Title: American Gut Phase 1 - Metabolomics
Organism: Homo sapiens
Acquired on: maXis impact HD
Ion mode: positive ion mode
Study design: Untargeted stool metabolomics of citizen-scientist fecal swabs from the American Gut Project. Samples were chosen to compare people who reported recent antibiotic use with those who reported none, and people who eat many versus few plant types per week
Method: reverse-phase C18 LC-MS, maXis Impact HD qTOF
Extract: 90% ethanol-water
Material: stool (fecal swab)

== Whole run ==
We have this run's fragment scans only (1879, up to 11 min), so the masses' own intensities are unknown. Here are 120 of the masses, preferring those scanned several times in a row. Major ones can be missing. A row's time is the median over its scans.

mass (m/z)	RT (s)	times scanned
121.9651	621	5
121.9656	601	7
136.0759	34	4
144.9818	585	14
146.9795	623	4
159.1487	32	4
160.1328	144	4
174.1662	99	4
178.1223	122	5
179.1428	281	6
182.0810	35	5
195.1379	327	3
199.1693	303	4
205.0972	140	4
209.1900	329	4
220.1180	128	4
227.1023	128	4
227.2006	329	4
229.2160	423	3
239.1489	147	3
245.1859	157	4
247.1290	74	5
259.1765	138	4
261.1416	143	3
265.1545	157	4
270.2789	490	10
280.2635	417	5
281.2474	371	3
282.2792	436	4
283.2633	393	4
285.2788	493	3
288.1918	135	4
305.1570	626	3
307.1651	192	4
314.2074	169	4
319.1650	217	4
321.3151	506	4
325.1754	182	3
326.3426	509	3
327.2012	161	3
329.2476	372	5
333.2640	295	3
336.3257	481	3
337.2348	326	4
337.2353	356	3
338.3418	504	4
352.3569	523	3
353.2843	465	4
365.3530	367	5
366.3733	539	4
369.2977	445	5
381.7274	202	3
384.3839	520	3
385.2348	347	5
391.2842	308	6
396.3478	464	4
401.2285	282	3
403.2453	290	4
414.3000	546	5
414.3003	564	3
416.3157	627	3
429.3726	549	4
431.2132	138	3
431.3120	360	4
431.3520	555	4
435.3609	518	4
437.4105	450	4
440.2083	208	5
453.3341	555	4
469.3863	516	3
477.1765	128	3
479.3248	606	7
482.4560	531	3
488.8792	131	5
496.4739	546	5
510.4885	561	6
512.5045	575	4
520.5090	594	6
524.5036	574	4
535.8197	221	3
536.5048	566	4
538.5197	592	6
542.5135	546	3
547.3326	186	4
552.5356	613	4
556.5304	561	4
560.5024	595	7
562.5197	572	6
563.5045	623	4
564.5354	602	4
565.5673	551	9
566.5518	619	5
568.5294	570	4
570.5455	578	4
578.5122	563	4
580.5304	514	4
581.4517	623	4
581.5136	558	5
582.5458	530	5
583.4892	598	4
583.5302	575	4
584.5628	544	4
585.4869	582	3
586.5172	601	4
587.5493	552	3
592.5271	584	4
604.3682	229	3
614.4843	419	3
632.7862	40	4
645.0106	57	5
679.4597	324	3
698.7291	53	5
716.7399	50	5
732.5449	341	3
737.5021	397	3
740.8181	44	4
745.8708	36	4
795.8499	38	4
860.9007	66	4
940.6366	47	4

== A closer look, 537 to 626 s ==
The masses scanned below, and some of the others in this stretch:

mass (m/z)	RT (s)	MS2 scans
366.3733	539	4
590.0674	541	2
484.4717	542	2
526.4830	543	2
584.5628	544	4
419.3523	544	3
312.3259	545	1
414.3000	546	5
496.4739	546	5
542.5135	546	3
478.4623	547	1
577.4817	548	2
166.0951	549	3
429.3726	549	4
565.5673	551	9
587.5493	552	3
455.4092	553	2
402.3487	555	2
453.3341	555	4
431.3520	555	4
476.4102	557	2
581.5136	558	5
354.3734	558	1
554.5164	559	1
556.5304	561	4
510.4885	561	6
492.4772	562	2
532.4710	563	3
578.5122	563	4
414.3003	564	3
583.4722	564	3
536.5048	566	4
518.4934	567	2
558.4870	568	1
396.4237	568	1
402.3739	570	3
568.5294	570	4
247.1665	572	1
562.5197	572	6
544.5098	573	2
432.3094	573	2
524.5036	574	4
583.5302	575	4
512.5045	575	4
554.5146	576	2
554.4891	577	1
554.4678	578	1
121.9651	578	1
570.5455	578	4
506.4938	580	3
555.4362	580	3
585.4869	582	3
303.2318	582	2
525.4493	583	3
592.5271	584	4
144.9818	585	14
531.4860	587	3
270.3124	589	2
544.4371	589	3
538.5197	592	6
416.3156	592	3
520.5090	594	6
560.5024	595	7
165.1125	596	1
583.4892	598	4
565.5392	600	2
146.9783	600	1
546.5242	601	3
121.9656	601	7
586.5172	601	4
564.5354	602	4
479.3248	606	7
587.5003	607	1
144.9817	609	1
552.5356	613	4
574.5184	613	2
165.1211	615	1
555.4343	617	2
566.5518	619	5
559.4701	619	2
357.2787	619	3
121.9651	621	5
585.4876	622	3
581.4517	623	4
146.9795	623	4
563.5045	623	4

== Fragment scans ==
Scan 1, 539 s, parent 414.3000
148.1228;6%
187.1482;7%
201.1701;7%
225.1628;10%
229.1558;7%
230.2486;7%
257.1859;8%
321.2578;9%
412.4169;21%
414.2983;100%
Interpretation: Best ion formula, uncertain: C26H40NO3+.

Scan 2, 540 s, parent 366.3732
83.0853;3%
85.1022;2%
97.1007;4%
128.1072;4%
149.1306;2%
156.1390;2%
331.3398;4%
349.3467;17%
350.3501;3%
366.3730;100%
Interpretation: Composition C24H48NO+; not identified further.

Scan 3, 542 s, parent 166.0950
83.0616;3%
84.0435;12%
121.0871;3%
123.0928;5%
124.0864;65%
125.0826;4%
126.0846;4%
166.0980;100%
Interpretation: C8H12N3O+; most likely C8H11N3O as [M+H]+. No structure assigned. Estimated probability 0.87.
Structure candidates for C8H11N3O [M+H]+, most likely first: 0.08 CC(=O)Nc1ccc(C)c(N)n1 (in silico); 0.04 CC(=O)Nc1cc(C)cc(N)n1 (in silico); 0.03 CC(=O)Nc1nc(N)ccc1C (in silico); 0.85 something else

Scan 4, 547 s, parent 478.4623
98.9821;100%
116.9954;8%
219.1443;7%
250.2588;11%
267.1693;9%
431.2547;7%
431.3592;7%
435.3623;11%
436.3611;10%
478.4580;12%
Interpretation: Best ion formula, uncertain: C31H60NO2+. This ion alone may not settle the call. Some main peaks are unassigned, so the spectrum may be mixed.

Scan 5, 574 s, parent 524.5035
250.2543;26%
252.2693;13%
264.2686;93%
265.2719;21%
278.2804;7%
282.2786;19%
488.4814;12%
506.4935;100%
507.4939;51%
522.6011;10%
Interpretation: Lipid: Cer 18:1;O2/15:0 (C33H65NO3, [M+H]+). Double-bond positions are not determined.

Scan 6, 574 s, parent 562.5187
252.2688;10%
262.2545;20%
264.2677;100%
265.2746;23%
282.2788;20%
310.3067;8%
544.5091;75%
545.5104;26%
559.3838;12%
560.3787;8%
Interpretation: Fragments are those of a ceramide. Mass fits Cer 18:1;O2/18:2, C36H67NO3, as [M+H]+.

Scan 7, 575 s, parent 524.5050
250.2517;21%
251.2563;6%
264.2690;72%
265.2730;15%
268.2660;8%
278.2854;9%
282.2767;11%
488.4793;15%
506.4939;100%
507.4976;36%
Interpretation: [M+H]+ of Cer 18:1;O2/15:0, C33H65NO3 (rule-based lipid annotation). Double-bond positions are not determined.

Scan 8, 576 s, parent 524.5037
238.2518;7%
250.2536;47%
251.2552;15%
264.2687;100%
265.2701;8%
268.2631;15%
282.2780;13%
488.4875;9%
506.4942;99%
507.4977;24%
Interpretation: Lipid: Cer 33:1;O2 (C33H65NO3, [M+H]+).

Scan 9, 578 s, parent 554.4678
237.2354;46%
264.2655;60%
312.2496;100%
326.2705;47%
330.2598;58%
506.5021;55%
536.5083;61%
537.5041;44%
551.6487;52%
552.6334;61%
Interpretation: Unknown.

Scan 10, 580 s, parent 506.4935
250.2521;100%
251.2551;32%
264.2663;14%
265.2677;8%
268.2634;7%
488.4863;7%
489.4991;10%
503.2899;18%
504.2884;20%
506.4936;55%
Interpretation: Composition C33H64NO2+; not identified further. Estimated probability 0.96. Class: Sphingolipids.

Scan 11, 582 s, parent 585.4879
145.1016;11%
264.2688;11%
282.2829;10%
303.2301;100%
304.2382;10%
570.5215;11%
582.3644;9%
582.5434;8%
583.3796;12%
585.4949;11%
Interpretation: Composition C38H65O4+; not identified further. Estimated probability 0.95.

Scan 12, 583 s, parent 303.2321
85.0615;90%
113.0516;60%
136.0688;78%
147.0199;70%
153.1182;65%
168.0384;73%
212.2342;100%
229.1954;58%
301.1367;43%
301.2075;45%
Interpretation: Best ion formula, uncertain: C20H31O2+. This scan alone may not settle the call. Some main peaks are unassigned, so the spectrum may be mixed.

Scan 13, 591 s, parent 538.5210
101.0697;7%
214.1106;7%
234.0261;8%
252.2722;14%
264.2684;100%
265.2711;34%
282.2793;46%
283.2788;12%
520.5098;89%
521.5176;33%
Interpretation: Lipid: Cer 18:1;O2/16:0 (C34H67NO3, [M+H]+). Double-bond positions are not determined.

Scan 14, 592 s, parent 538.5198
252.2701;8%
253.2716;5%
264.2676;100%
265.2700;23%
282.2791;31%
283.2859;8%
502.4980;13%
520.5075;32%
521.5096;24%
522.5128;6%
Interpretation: The fragments point to ceramide: Cer 18:1;O2/16:0, C34H67NO3, [M+H]+. Double-bond positions are not determined.

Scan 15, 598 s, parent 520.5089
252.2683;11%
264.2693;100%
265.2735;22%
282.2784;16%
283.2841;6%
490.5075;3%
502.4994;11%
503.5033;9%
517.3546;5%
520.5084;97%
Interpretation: Appears at about the same time as scan 13, and together they fit one molecule, C34H67NO3, as [M+H]+ there and [M+H-H2O]+ here. So this ion is probably C34H66NO2+.

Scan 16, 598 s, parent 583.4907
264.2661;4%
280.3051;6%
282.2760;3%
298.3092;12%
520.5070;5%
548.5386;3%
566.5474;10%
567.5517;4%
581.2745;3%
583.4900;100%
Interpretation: Not annotated.

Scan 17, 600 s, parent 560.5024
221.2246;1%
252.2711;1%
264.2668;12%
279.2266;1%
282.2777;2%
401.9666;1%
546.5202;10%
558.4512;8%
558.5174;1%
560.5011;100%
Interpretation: Appears at about the same time as scan 13, and the two masses fit one molecule, C34H67NO3, as [M+H]+ there and [M+Na]+ here. Going by this scan only: Probably Cer 36:4;O2, C36H65NO3, as [M+H]+.

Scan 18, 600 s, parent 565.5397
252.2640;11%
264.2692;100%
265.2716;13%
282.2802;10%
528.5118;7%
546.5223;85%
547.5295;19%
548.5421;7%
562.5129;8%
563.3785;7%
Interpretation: Best ion formula, uncertain: C36H70NO3+. What was isolated is the M+1 isotope of that ion.

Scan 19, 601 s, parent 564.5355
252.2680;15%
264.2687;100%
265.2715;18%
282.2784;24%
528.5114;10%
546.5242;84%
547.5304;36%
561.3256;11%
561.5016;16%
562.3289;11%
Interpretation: ceramide; Cer 18:1;O2/18:1; C36H69NO3; [M+H]+. Double-bond positions are not determined.

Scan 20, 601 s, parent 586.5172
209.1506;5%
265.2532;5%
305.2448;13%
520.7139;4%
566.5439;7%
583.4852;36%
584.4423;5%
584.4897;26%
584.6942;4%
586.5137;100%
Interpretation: Appears at about the same time as scan 19, and together they fit one molecule, C36H69NO3, as [M+H]+ there and [M+Na]+ here. So this ion is probably C36H69NNaO3+.

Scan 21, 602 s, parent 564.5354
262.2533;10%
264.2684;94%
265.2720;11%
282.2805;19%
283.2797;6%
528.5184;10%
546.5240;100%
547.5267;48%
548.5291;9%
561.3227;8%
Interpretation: Losses from the precursor: H2O to 546.5240. C36H70NO3+; most likely C36H69NO3 as [M+H]+. No structure assigned. This scan alone may not settle the call. Estimated probability 0.92.

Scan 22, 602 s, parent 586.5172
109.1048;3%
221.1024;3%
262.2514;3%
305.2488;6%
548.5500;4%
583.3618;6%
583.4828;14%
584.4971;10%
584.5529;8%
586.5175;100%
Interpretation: Appears at about the same time as scan 19, and together they fit one molecule, C36H69NO3, as [M+H]+ there and [M+Na]+ here. That would make the ion C36H69NNaO3+.

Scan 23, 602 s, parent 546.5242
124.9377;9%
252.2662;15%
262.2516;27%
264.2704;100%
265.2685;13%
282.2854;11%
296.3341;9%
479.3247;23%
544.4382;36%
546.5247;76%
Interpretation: Comes out with scan 19, and together they fit one molecule, C36H69NO3, as [M+H]+ there and [M+H-H2O]+ here. That would make the ion C36H68NO2+.

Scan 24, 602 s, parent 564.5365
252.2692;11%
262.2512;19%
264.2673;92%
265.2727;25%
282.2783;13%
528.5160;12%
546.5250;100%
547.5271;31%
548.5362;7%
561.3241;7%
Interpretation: Fragments are those of a ceramide. Mass fits Cer 18:1;O2/18:1, C36H69NO3, as [M+H]+. Double-bond positions are not determined.

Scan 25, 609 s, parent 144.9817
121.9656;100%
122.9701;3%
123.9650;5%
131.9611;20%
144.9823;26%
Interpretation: Likely inorganic or metal-containing ion. Estimated probability 0.80.

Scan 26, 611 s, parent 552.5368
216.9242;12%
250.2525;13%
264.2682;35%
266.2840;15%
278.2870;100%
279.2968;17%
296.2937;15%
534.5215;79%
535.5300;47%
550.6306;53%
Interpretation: Composition C35H70NO3+; not identified further. Estimated probability 0.93. Class: Sphingolipids. This scan alone may not settle the call.

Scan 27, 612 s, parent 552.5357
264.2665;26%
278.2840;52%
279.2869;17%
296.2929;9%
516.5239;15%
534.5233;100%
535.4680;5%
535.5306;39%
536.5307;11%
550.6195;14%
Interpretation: Losses from the precursor: H2O to 534.5233. Probably Cer 35:1;O2, C35H69NO3, as [M+H]+. Estimated probability 0.75.

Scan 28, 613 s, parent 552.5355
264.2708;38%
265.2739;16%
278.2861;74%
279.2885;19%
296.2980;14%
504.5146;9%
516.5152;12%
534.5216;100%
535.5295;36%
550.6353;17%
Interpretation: Losses from the precursor: H2O to 534.5216. Composition C35H70NO3+; not identified further. This scan alone may not settle the call.

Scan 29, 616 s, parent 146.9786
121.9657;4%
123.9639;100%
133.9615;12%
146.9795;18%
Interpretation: Likely inorganic or metal-containing ion. Estimated probability 0.80.

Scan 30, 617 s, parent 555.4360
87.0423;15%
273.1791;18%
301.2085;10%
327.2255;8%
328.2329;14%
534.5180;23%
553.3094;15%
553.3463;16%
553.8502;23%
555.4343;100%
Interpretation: Not annotated.

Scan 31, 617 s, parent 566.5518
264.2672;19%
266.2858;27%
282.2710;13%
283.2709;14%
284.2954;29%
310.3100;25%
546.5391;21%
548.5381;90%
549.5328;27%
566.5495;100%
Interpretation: Losses from the precursor: H2O to 548.5381. Tentatively the lipid Cer 36:1;O2 (C36H71NO3, [M+H]+).

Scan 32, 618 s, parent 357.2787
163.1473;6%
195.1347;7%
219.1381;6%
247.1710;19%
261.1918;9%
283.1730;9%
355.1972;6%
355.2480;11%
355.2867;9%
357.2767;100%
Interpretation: Best ion formula, uncertain: C24H37O2+.

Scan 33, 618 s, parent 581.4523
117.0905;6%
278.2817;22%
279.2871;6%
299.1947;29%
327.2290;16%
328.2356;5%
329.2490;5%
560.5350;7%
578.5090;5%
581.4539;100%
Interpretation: Small ions: 117.0905 C6H13O2+.

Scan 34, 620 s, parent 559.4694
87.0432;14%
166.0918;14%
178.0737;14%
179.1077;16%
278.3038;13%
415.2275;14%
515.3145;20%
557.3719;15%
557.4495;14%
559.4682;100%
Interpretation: Best ion formula, uncertain: C34H64NaO4+. This ion alone may not settle the call.

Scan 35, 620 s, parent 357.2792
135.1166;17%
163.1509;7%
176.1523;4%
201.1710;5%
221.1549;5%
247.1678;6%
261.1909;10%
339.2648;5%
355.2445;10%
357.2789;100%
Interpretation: Best ion formula, uncertain: C24H37O2+.

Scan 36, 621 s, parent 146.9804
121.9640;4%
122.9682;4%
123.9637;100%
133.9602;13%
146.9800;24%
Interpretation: Likely inorganic or metal-containing ion. Estimated probability 0.80.

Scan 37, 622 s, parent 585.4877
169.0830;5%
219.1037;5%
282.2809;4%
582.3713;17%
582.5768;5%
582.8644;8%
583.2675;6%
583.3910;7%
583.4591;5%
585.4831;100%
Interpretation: Best ion formula, uncertain: C38H65O4+. This scan alone may not settle the call.

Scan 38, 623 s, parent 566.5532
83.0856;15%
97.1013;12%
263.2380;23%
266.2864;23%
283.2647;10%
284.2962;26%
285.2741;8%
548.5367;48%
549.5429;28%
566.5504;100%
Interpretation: Small ions: 97.1013 C7H13+, 83.0856 C6H11+.

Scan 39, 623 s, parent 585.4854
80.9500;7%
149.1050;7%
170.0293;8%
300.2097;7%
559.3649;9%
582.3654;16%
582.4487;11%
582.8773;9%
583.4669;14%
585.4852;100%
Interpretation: Best ion formula, uncertain: C38H65O4+. This scan alone may not settle the call.

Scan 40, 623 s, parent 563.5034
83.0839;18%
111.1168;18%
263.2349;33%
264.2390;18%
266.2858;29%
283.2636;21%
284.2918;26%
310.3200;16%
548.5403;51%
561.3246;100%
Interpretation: Best ion formula, uncertain: C36H67O4+. Some main peaks are unassigned, so the spectrum may be mixed.

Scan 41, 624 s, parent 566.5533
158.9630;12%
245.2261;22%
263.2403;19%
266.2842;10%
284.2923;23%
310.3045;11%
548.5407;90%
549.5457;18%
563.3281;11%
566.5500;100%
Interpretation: Losses from the precursor: H2O to 548.5407.

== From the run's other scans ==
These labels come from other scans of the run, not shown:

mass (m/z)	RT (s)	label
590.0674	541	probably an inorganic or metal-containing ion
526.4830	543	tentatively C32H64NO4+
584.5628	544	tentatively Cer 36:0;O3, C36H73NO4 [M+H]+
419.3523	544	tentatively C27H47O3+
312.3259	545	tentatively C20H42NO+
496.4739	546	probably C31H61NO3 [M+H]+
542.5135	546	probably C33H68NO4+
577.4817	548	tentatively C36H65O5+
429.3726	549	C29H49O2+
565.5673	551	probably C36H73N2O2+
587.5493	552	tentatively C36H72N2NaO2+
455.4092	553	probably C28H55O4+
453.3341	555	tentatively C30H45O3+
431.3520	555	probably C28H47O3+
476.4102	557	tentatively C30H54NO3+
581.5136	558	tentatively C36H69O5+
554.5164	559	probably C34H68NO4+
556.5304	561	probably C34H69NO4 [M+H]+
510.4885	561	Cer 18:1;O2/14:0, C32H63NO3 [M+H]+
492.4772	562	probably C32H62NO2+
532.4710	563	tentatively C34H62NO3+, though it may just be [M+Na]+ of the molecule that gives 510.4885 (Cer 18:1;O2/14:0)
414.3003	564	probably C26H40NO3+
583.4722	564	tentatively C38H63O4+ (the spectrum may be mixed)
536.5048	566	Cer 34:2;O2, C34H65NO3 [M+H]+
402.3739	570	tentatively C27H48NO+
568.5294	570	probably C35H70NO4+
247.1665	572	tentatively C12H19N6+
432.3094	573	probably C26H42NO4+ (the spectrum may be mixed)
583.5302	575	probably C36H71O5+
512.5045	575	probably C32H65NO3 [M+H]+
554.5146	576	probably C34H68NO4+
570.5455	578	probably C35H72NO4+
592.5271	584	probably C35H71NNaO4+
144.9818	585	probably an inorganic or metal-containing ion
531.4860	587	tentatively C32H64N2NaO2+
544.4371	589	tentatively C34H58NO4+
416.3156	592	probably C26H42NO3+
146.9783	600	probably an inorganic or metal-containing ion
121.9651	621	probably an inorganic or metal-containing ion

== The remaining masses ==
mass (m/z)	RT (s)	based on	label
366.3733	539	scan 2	probably C24H48NO+
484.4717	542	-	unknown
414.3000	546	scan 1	tentatively C26H40NO3+
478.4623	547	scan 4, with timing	probably [M+H-H2O]+ of the molecule that gives 496.4739 (C31H61NO3)
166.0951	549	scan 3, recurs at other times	probably C8H11N3O [M+H]+ (perhaps background, or a peak's tail)
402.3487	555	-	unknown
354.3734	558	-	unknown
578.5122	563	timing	probably [M+Na]+ of the molecule that gives 556.5304 (C34H69NO4)
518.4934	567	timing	probably [M+H-H2O]+ of the molecule that gives 536.5048 (Cer 34:2;O2)
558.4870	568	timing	probably [M+Na]+ of the molecule that gives 536.5048 (Cer 34:2;O2)
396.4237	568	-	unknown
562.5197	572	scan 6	Cer 18:1;O2/18:2, C36H67NO3 [M+H]+
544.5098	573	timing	probably [M+H-H2O]+ of the molecule that gives 562.5197 (Cer 18:1;O2/18:2)
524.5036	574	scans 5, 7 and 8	Cer 18:1;O2/15:0, C33H65NO3 [M+H]+
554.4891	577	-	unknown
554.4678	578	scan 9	unknown
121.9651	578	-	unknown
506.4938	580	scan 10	C33H64NO2+
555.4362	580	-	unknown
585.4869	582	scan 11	C38H65O4+
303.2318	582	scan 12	tentatively C20H31O2+ (the spectrum may be mixed)
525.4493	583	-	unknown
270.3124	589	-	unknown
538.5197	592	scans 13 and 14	Cer 18:1;O2/16:0, C34H67NO3 [M+H]+
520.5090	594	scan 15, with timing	probably [M+H-H2O]+ of the molecule that gives 538.5197 (Cer 18:1;O2/16:0)
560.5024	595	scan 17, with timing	likely Cer 36:4;O2, C36H65NO3 [M+H]+, though it may just be [M+Na]+ of the molecule that gives 538.5197 (Cer 18:1;O2/16:0)
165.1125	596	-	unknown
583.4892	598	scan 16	unknown
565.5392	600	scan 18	perhaps an isotope peak of C36H70NO3+
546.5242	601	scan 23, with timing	probably [M+H-H2O]+ of the molecule that gives 564.5354 (Cer 18:1;O2/18:1)
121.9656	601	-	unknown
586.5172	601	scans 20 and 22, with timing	probably [M+Na]+ of the molecule that gives 564.5354 (Cer 18:1;O2/18:1)
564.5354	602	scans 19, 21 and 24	Cer 18:1;O2/18:1, C36H69NO3 [M+H]+
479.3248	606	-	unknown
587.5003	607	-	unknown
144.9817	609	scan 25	probably an inorganic or metal-containing ion
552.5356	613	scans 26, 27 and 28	likely Cer 35:1;O2, C35H69NO3 [M+H]+
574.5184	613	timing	probably [M+Na]+ of the molecule that gives 552.5356 (likely Cer 35:1;O2)
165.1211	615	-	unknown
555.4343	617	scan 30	unknown
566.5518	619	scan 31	tentatively Cer 36:1;O2, C36H71NO3 [M+H]+
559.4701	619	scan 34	tentatively C34H64NaO4+
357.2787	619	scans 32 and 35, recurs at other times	tentatively C24H37O2+ (perhaps background, or a peak's tail)
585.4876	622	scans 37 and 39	tentatively C38H65O4+
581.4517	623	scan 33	unknown
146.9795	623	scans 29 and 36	probably an inorganic or metal-containing ion
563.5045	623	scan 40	tentatively C36H67O4+ (the spectrum may be mixed)

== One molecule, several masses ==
- At 546 s, 2 masses probably come from one molecule, C31H61NO3: 496.4739 [M+H]+ and 478.4623 [M+H-H2O]+.
- At 561 s, 2 masses probably come from one molecule, C34H69NO4: 556.5304 [M+H]+ and 578.5122 [M+Na]+.
- At 566 s, 3 masses probably come from one molecule, Cer 34:2;O2 (C34H65NO3): 536.5048 [M+H]+, 558.4870 [M+Na]+ and 518.4934 [M+H-H2O]+.
- At 572 s, 2 masses probably come from one molecule, Cer 18:1;O2/18:2 (C36H67NO3): 562.5197 [M+H]+ and 544.5098 [M+H-H2O]+.
- At 592 s, 2 masses probably come from one molecule, Cer 18:1;O2/16:0 (C34H67NO3): 538.5197 [M+H]+ and 520.5090 [M+H-H2O]+.
- At 602 s, 3 masses probably come from one molecule, Cer 18:1;O2/18:1 (C36H69NO3): 564.5354 [M+H]+, 586.5172 [M+Na]+ and 546.5242 [M+H-H2O]+.
- At 613 s, 2 masses probably come from one molecule, likely Cer 35:1;O2 (C35H69NO3): 552.5356 [M+H]+ and 574.5184 [M+Na]+.